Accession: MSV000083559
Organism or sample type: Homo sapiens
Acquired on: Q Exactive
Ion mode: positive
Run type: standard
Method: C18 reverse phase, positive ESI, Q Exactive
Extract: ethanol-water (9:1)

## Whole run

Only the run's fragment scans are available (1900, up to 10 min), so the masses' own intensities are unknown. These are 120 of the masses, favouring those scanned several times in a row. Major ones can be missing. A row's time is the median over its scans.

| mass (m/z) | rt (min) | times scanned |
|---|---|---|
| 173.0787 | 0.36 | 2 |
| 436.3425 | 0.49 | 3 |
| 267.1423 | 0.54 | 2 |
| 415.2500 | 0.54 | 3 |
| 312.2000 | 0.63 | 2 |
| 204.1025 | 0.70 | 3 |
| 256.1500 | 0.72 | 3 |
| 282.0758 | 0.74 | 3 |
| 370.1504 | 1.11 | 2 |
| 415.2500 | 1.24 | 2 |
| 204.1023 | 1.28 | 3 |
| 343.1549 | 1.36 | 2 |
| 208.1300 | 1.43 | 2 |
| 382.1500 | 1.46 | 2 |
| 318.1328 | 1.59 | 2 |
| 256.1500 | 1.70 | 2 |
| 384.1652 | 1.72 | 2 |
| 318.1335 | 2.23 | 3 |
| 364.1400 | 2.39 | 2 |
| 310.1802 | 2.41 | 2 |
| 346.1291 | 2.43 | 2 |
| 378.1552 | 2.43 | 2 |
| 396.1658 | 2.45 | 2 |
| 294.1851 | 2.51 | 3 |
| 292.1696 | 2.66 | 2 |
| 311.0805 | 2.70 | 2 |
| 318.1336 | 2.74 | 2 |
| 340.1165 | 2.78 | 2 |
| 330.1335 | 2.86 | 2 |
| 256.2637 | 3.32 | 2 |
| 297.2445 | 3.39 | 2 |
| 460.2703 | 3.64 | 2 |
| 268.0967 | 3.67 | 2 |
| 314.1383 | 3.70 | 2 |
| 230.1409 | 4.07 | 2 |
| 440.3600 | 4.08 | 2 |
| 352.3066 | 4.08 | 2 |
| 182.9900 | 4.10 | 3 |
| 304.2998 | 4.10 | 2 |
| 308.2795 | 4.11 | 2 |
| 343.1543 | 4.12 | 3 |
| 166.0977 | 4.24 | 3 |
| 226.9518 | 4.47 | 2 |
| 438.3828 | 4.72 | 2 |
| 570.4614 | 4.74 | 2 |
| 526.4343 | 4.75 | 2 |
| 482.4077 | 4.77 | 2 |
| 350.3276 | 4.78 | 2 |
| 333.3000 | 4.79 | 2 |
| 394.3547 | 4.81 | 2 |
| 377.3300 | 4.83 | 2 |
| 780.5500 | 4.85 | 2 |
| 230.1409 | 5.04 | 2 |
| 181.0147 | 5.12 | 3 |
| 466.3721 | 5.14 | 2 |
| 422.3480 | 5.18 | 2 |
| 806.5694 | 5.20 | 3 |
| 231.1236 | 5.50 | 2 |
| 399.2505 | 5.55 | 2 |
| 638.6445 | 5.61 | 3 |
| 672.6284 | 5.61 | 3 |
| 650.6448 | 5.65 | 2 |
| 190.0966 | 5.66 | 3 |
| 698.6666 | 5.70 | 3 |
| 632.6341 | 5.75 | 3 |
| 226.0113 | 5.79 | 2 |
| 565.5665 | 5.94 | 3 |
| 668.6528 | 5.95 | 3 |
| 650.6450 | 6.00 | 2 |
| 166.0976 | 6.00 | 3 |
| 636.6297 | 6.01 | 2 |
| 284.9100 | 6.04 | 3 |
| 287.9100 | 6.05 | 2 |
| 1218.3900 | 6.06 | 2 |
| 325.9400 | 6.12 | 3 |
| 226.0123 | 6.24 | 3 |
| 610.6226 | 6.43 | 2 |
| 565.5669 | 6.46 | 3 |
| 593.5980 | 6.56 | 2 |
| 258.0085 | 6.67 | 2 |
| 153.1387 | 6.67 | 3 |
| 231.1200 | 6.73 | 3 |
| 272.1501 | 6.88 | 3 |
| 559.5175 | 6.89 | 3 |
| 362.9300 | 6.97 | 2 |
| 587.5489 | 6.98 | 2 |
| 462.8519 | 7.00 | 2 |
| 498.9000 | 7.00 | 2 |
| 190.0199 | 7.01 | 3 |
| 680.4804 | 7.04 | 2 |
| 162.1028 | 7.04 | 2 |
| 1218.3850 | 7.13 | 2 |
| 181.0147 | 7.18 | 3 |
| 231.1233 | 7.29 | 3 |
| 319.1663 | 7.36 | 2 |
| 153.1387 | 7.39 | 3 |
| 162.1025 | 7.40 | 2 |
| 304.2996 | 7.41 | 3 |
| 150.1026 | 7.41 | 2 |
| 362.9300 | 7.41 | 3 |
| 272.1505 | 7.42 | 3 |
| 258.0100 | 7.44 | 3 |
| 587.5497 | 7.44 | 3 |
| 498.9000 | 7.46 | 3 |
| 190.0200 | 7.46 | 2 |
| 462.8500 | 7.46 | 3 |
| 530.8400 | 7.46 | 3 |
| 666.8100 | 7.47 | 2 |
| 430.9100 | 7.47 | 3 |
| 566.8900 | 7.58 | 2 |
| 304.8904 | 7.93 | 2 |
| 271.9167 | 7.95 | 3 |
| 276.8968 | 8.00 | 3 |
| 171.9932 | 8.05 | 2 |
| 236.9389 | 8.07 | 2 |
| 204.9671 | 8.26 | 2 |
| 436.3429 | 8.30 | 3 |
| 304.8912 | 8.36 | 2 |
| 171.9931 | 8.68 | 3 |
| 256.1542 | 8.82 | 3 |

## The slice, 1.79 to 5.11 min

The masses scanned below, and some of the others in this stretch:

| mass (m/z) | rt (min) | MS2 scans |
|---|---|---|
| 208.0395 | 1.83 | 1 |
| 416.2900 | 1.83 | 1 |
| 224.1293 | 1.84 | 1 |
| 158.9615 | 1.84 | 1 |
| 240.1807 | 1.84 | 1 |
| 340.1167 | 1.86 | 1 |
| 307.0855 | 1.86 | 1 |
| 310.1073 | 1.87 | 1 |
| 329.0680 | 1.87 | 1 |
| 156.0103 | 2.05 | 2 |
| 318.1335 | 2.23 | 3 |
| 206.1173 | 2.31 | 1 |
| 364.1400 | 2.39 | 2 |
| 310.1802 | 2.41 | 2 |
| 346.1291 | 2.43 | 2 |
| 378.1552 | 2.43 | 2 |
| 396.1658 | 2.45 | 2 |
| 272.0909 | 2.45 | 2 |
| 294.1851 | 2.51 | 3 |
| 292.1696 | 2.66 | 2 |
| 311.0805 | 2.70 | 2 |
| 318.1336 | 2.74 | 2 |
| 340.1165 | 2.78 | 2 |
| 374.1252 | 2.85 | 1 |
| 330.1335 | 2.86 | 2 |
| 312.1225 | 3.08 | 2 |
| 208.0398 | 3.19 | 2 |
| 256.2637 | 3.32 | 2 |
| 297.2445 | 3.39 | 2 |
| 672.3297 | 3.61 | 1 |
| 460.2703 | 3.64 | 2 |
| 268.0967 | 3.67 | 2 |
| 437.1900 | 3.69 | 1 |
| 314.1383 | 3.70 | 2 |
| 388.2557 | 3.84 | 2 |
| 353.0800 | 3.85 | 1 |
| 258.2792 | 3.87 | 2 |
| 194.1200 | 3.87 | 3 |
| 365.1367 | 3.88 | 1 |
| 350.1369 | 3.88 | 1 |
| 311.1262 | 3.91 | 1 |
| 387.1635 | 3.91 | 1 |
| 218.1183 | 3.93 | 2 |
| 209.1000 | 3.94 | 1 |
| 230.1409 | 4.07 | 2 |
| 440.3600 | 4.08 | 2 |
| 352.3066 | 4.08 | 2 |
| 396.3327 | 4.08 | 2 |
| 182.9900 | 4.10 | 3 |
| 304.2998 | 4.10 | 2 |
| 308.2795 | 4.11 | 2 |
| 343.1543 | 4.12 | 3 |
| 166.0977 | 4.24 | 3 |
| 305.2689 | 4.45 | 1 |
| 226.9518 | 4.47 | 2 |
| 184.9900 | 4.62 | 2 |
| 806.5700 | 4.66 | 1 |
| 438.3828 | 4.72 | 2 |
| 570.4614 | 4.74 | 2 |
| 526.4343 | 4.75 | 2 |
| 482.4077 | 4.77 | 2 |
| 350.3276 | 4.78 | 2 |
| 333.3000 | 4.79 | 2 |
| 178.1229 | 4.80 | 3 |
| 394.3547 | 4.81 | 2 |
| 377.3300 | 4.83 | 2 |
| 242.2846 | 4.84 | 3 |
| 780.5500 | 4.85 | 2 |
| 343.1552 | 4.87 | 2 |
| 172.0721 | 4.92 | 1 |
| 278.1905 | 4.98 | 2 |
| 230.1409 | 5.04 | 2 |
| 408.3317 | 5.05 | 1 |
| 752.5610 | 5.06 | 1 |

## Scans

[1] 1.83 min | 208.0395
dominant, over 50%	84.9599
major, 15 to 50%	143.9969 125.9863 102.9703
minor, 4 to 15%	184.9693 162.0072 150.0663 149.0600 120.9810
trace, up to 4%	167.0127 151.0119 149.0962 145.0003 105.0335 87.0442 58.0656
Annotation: Likely calcium adduct ion: CaC7H10N3O2+. Estimated probability 0.80.

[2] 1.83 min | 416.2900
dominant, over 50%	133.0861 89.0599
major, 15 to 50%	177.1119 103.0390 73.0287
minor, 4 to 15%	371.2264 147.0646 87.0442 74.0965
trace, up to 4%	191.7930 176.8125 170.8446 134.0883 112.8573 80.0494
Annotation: Fragments with one fitting formula: 103.0390 C4H7O3+, 89.0599 C4H9O2+, 87.0442 C4H7O2+, 73.0287 C3H5O2+. Commonly read as 89.0599 (polyethylene glycol unit), though other structures fit.

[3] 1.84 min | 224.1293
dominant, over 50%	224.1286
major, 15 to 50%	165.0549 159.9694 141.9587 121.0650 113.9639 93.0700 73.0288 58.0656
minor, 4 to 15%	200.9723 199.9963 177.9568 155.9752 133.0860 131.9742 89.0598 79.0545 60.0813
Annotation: Ion formula probably C12H18NO3+. Estimated probability 0.85.
Peak assignments:
- m/z 58.0656 C3H8N+
- m/z 60.0813 C3H10N+
- m/z 73.0288 C3H5O2+
- m/z 79.0545 C6H7+
- m/z 93.0700 C7H9+
- m/z 121.0650 C8H9O+
- m/z 165.0549 C9H9O3+
- m/z 224.1286 precursor

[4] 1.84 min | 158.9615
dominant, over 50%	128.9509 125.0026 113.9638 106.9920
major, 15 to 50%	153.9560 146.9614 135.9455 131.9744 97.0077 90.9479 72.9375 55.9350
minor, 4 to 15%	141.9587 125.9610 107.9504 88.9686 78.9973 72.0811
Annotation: Reads as salt cluster ion. Estimated probability 0.80.

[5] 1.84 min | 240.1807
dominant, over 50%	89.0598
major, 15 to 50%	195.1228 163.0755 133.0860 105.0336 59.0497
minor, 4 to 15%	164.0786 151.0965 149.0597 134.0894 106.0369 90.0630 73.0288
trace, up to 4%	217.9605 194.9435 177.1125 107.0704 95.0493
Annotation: Ion formula probably C10H26NO5+. Estimated probability 0.68. Likely class: Organooxygen compounds.
Peak assignments:
- m/z 59.0497 C3H7O+
- m/z 73.0288 C3H5O2+
- m/z 89.0598 C4H9O2+
- m/z 151.0965 C6H15O4+
- m/z 195.1228 C8H19O5+
Chance of each structure for C10H22O5 [M+NH4]+:
- 3,6,9,12-Tetraoxatetradecan-1-ol, CCOCCOCCOCCOCCO 26%
- Tetraglyme, COCCOCCOCCOCCOC 5%
- other 69%

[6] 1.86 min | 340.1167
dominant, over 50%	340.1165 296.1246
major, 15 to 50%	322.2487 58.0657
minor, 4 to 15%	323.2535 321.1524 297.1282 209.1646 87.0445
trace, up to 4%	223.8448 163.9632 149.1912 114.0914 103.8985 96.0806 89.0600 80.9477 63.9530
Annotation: Fragments with one fitting formula: 96.0806 C6H10N+, 89.0600 C4H9O2+, 87.0445 C4H7O2+, 58.0657 C3H8N+.

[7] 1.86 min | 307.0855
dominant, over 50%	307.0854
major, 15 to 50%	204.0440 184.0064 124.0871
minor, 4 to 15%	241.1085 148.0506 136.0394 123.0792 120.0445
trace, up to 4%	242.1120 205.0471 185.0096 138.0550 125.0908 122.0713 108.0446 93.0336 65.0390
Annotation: [M+H]+ of C13H14N4O3S, probably Cc1cc(C)nc(NS(=O)(=O)c2ccc(NC=O)cc2)n1. Estimated probability 0.73. Likely class: Benzene and substituted derivatives.
Peak assignments:
- m/z 65.0390 C5H5+
- m/z 93.0336 C6H5O+
- m/z 108.0446 C6H6NO+
- m/z 120.0445 C7H6NO+
- m/z 122.0713 C6H8N3+
- m/z 123.0792 C6H9N3+•
- m/z 124.0871 C6H10N3+
- m/z 136.0394 C7H6NO2+
- m/z 138.0550 C7H8NO2+
- m/z 148.0506 C7H6N3O+
- m/z 184.0064 C7H6NO3S+
- m/z 204.0440 C6H10N3O3S+
- m/z 241.1085 C13H13N4O+
- m/z 307.0854 precursor
Chance of each structure for C13H14N4O3S [M+H]+:
- Cc1cc(C)nc(NS(=O)(=O)c2ccc(NC=O)cc2)n1 73%
- other 27%

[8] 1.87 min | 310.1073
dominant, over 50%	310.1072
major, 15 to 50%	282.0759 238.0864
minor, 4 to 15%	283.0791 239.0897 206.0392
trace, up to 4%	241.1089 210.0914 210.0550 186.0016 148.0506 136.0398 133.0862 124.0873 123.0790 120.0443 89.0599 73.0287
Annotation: Ion formula probably C18H16NO4+. Estimated probability 0.58.
Peak assignments:
- m/z 73.0287 C3H5O2+
- m/z 210.0550 C13H8NO2+
- m/z 238.0864 C15H12NO2+
- m/z 282.0759 C16H12NO4+
- m/z 310.1072 precursor

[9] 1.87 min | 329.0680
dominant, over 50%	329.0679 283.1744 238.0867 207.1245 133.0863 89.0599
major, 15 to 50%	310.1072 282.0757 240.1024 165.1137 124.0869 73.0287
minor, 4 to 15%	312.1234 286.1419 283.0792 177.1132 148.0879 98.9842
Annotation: Elutes with scan 7, and the two masses fit one molecule, C13H14N4O3S, as [M+H]+ there and [M+Na]+ here. That would make the ion C13H14N4NaO3S+.

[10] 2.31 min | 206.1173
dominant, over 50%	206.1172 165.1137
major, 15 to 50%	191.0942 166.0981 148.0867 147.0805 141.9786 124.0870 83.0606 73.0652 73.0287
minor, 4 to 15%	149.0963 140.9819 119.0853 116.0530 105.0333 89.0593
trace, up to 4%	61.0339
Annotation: Ion formula probably C12H16NO2+. A better scan would help confirm this.

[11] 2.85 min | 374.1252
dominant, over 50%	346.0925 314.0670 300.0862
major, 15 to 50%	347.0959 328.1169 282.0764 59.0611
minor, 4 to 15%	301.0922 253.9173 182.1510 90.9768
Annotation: Likely formula C19H19NO7 ([M+H]+, ion C19H20NO7+). Estimated probability 0.77.
Peak assignments:
- m/z 282.0764 C16H12NO4+
- m/z 300.0862 C16H14NO5+
- m/z 314.0670 C16H12NO6+
- m/z 328.1169 C18H18NO5+
- m/z 346.0925 C17H16NO7+

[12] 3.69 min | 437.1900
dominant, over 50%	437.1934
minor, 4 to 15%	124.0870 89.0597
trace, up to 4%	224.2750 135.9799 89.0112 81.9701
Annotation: Ion formula probably C24H30NaO6+. A better scan would help confirm this. Estimated probability 0.68.

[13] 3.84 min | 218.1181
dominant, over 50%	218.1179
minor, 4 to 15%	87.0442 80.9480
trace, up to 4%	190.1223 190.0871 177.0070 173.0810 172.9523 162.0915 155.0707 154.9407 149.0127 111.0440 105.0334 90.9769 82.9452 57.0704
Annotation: Ion formula probably C13H16NO2+. This spectrum alone may not be enough to confirm it.

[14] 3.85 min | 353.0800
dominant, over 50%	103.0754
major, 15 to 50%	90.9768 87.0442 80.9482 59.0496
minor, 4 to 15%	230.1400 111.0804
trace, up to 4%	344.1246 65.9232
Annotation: Fragments with one fitting formula: 87.0442 C4H7O2+, 59.0496 C3H7O+. Tentative formulas, best first: C23H13O4+, score 0.35; C17H19Cl2N2O2+, score 0.10.

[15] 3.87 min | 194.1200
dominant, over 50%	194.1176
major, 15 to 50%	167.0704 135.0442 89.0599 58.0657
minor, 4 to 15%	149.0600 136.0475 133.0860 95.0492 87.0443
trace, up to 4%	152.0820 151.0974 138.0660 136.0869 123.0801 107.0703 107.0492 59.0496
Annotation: Likely formula C11H15NO2 ([M+H]+, ion C11H16NO2+). Estimated probability 0.86.
Peak assignments:
- m/z 58.0657 C3H8N+
- m/z 87.0443 C4H7O2+
- m/z 95.0492 C6H7O+
- m/z 107.0492 C7H7O+
- m/z 123.0801 C8H11O+
- m/z 135.0442 C8H7O2+
- m/z 149.0600 C9H9O2+
- m/z 194.1176 precursor

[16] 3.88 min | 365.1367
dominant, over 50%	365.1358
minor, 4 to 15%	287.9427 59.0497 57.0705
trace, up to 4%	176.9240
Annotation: Ion formula probably C20H22NaO5+. Estimated probability 0.51.
Peak assignments:
- m/z 57.0705 C4H9+
- m/z 59.0497 C3H7O+
- m/z 365.1358 precursor

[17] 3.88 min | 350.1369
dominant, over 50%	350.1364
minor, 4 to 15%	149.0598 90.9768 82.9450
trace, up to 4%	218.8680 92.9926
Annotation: Ion formula probably C19H21NNaO4+. A better scan would help confirm this.

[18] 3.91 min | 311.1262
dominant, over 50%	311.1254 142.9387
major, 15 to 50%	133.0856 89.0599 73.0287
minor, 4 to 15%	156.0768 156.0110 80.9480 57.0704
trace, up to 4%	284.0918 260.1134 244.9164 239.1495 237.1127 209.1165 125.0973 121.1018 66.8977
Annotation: Fragments with one fitting formula: 89.0599 C4H9O2+, 73.0287 C3H5O2+. Commonly read as 89.0599 (polyethylene glycol unit), though other structures fit.

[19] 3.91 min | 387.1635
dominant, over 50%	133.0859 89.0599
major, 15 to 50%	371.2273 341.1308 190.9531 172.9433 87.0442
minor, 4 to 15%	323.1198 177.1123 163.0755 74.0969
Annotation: Fragments with one fitting formula: 89.0599 C4H9O2+, 87.0442 C4H7O2+, 74.0969 C4H12N+. Commonly read as 89.0599 (polyethylene glycol unit), though other structures fit.

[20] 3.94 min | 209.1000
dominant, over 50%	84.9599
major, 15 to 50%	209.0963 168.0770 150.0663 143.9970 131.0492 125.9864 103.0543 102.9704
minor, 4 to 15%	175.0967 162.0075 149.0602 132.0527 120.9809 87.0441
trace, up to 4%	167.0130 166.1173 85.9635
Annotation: Fragments with one fitting formula: 103.0543 C8H7+.

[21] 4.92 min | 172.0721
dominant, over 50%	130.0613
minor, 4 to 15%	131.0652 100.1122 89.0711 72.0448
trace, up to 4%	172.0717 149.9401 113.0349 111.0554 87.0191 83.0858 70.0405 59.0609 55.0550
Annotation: Likely formula C6H9N3O3 ([M+H]+, ion C6H10N3O3+). Estimated probability 0.91.
Peak assignments:
- m/z 72.0448 C3H6NO+
- m/z 89.0711 C3H9N2O+
- m/z 130.0613 C4H8N3O2+
- m/z 172.0717 precursor
Chance of each structure for C6H9N3O3 [M+H]+:
- 1-[2-(nitromethylidene)imidazolidin-1-yl]ethanone, CC(=O)N1CCNC1=C[N+](=O)[O-] 11%
- other 89%

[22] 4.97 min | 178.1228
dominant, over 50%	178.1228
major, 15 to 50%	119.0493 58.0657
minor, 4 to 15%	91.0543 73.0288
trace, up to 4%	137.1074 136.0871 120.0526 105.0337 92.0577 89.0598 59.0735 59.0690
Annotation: Ion formula C11H16NO+; adduct and structure open. Estimated probability 1.00. Likely class: Benzene and substituted derivatives.
Peak assignments:
- m/z 58.0657 C3H8N+
- m/z 91.0543 C7H7+
- m/z 119.0493 C8H7O+
- m/z 178.1228 precursor
Chance of each structure for C11H16NO [M]+:
- (3-formylphenyl)methyl-trimethylazanium, C[N+](C)(C)Cc1cccc(C=O)c1 34%
- (2-formylphenyl)methyl-trimethylazanium, C[N+](C)(C)Cc1ccccc1C=O 27%
- trimethyl(phenacyl)azanium, C[N+](C)(C)CC(=O)c1ccccc1 16%
- (4-formylphenyl)methyl-trimethylazanium, C[N+](C)(C)Cc1ccc(C=O)cc1 4%
- other 19%

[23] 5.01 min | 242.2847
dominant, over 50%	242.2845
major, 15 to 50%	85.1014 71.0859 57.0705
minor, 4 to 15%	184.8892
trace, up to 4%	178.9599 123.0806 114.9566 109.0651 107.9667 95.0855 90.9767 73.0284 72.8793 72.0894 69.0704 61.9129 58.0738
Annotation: Ion formula C16H36N+; adduct and structure open. Estimated probability 1.00. Likely class: Organonitrogen compounds.
Peak assignments:
- m/z 57.0705 C4H9+
- m/z 71.0859 C5H11+
- m/z 85.1014 C6H13+
- m/z 242.2845 precursor

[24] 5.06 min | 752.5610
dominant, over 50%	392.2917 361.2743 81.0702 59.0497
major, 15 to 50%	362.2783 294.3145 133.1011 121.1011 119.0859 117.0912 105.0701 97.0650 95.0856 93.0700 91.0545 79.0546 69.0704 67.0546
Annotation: [M+H]+ of C43H78NO7P. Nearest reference: PE O-38:5; the fit is partial. (ether phosphatidylethanolamine).
Peak assignments:
- m/z 91.0545 C7H7+
- m/z 93.0700 C7H9+
- m/z 95.0856 C7H11+
- m/z 97.0650 C6H9O+
- m/z 105.0701 C8H9+
- m/z 119.0859 C9H11+
- m/z 121.1011 C9H13+
- m/z 133.1011 C10H13+
- m/z 294.3145 C20H40N+
- m/z 361.2743 C23H37O3+
- m/z 392.2917 C20H43NO4P+

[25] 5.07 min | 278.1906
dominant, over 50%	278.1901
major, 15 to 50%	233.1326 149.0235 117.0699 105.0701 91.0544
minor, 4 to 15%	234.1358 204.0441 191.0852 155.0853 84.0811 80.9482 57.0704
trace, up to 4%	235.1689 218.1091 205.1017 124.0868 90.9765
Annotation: Ion formula C20H24N+; adduct and structure open. Estimated probability 1.00. Likely class: Dibenzocycloheptenes.
Peak assignments:
- m/z 57.0704 C4H9+
- m/z 84.0811 C5H10N+
- m/z 91.0544 C7H7+
- m/z 105.0701 C8H9+
- m/z 117.0699 C9H9+
- m/z 155.0853 C12H11+
- m/z 191.0852 C15H11+
- m/z 205.1017 C16H13+
- m/z 233.1326 C18H17+
- m/z 278.1901 precursor

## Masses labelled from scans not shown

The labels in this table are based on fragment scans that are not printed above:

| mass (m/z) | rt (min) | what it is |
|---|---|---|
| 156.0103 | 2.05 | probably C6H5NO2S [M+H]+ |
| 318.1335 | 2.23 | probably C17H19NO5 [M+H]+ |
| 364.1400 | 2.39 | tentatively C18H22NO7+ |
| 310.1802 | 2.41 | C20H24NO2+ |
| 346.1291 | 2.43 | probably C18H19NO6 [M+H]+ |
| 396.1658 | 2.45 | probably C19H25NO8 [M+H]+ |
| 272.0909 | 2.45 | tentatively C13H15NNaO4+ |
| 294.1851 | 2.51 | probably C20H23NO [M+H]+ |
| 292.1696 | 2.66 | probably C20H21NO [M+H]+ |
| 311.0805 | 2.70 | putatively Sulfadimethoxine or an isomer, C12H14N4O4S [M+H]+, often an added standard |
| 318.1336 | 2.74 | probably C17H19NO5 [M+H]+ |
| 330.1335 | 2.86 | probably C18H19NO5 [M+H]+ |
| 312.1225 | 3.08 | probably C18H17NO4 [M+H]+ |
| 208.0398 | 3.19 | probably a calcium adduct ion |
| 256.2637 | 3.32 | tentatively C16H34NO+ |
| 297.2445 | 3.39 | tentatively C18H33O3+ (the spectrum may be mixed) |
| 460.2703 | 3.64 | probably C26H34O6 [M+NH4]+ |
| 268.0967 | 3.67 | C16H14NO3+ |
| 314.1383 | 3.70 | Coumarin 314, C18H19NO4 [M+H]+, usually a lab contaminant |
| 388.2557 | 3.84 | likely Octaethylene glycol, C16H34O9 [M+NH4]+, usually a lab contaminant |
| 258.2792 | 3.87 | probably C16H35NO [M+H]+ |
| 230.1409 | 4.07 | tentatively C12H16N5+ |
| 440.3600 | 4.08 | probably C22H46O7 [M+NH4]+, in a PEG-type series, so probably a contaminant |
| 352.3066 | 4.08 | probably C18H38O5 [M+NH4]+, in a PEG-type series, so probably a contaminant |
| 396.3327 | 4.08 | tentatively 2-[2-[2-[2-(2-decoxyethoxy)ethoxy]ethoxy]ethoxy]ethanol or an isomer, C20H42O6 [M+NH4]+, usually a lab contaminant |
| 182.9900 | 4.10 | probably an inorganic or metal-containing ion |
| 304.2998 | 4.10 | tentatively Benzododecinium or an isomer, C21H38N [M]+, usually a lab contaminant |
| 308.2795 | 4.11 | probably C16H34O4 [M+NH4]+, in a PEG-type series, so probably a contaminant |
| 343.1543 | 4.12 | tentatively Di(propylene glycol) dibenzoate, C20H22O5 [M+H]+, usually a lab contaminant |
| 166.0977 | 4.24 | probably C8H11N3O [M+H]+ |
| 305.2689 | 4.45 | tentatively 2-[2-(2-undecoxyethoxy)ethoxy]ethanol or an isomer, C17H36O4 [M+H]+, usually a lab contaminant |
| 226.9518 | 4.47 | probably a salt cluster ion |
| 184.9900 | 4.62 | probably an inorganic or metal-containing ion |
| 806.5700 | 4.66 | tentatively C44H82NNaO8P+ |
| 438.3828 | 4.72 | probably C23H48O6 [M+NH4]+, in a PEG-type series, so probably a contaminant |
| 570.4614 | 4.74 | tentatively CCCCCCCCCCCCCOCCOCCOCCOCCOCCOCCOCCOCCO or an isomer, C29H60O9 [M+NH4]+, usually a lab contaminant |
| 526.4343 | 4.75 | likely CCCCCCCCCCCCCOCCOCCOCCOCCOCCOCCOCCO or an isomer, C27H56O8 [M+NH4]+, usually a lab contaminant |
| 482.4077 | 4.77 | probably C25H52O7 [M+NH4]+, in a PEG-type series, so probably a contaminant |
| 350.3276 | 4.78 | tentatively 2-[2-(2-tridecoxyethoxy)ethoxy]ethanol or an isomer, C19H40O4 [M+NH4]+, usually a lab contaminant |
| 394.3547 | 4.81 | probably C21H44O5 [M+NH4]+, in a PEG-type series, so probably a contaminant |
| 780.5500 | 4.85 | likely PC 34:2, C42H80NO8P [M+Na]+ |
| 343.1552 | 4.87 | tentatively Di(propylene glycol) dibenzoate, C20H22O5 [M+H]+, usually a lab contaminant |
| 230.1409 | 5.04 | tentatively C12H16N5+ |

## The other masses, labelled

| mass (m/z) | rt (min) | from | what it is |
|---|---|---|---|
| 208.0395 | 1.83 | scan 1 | probably a calcium adduct ion |
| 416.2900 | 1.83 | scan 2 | unknown |
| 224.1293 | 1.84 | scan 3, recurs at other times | tentatively C12H18NO3+ (perhaps background, or a peak's tail) |
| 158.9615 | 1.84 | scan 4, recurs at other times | probably a salt cluster ion (perhaps background, or a peak's tail) |
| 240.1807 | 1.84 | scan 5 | tentatively C10H26NO5+ |
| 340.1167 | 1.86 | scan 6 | unknown |
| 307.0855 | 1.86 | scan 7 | likely Cc1cc(C)nc(NS(=O)(=O)c2ccc(NC=O)cc2)n1, C13H14N4O3S [M+H]+ |
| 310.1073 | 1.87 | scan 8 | tentatively C18H16NO4+ |
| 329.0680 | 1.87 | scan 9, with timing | probably [M+Na]+ of the molecule that gives 307.0855 (likely Cc1cc(C)nc(NS(=O)(=O)c2ccc(NC=O)cc2)n1) |
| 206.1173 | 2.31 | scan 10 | tentatively C12H16NO2+ |
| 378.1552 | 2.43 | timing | probably [M+H-H2O]+ of the molecule that gives 396.1658 (C19H25NO8) |
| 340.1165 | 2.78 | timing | probably [M+Na]+ of the molecule that gives 318.1336 (C17H19NO5) |
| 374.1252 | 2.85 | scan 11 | probably C19H19NO7 [M+H]+ |
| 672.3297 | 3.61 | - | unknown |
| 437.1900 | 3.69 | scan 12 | tentatively C24H30NaO6+ |
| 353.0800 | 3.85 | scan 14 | unknown |
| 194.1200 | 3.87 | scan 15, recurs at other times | probably C11H15NO2 [M+H]+ (perhaps background, or a peak's tail) |
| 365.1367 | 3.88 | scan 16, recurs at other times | tentatively C20H22NaO5+ (perhaps background, or a peak's tail) |
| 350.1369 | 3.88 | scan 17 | tentatively C19H21NNaO4+ |
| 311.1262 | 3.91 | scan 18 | unknown |
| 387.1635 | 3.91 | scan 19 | unknown |
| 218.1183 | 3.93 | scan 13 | tentatively C13H16NO2+ |
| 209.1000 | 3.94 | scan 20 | unknown |
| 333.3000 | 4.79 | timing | probably [M+H]+ of the molecule that gives 350.3276 (tentatively 2-[2-(2-tridecoxyethoxy)ethoxy]ethanol or an isomer), usually a lab contaminant |
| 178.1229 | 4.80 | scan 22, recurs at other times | C11H16NO+ (perhaps background, or a peak's tail) |
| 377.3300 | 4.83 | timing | probably [M+H]+ of the molecule that gives 394.3547 (C21H44O5), in a PEG-type series, so probably a contaminant |
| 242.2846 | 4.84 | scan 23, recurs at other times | C16H36N+ (perhaps background, or a peak's tail) |
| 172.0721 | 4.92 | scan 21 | probably C6H9N3O3 [M+H]+ |
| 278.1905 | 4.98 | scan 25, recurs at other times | C20H24N+ (perhaps background, or a peak's tail) |
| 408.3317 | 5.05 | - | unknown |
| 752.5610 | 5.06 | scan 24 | tentatively PE O-38:5 or an isomer, C43H78NO7P [M+H]+ |

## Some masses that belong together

- At 1.86 min, 2 masses probably come from one molecule, likely Cc1cc(C)nc(NS(=O)(=O)c2ccc(NC=O)cc2)n1 (C13H14N4O3S): 307.0855 [M+H]+ and 329.0680 [M+Na]+.
- At 2.45 min, 2 masses probably come from one molecule, C19H25NO8: 396.1658 [M+H]+ and 378.1552 [M+H-H2O]+.
- At 2.74 min, 2 masses probably come from one molecule, C17H19NO5: 318.1336 [M+H]+ and 340.1165 [M+Na]+.
- At 4.78 min, 2 masses probably come from one molecule, tentatively 2-[2-(2-tridecoxyethoxy)ethoxy]ethanol or an isomer (C19H40O4), usually a lab contaminant: 350.3276 [M+NH4]+ and 333.3000 [M+H]+.
- At 4.81 min, 2 masses probably come from one molecule, C21H44O5, in a PEG-type series, so probably a contaminant: 394.3547 [M+NH4]+ and 377.3300 [M+H]+.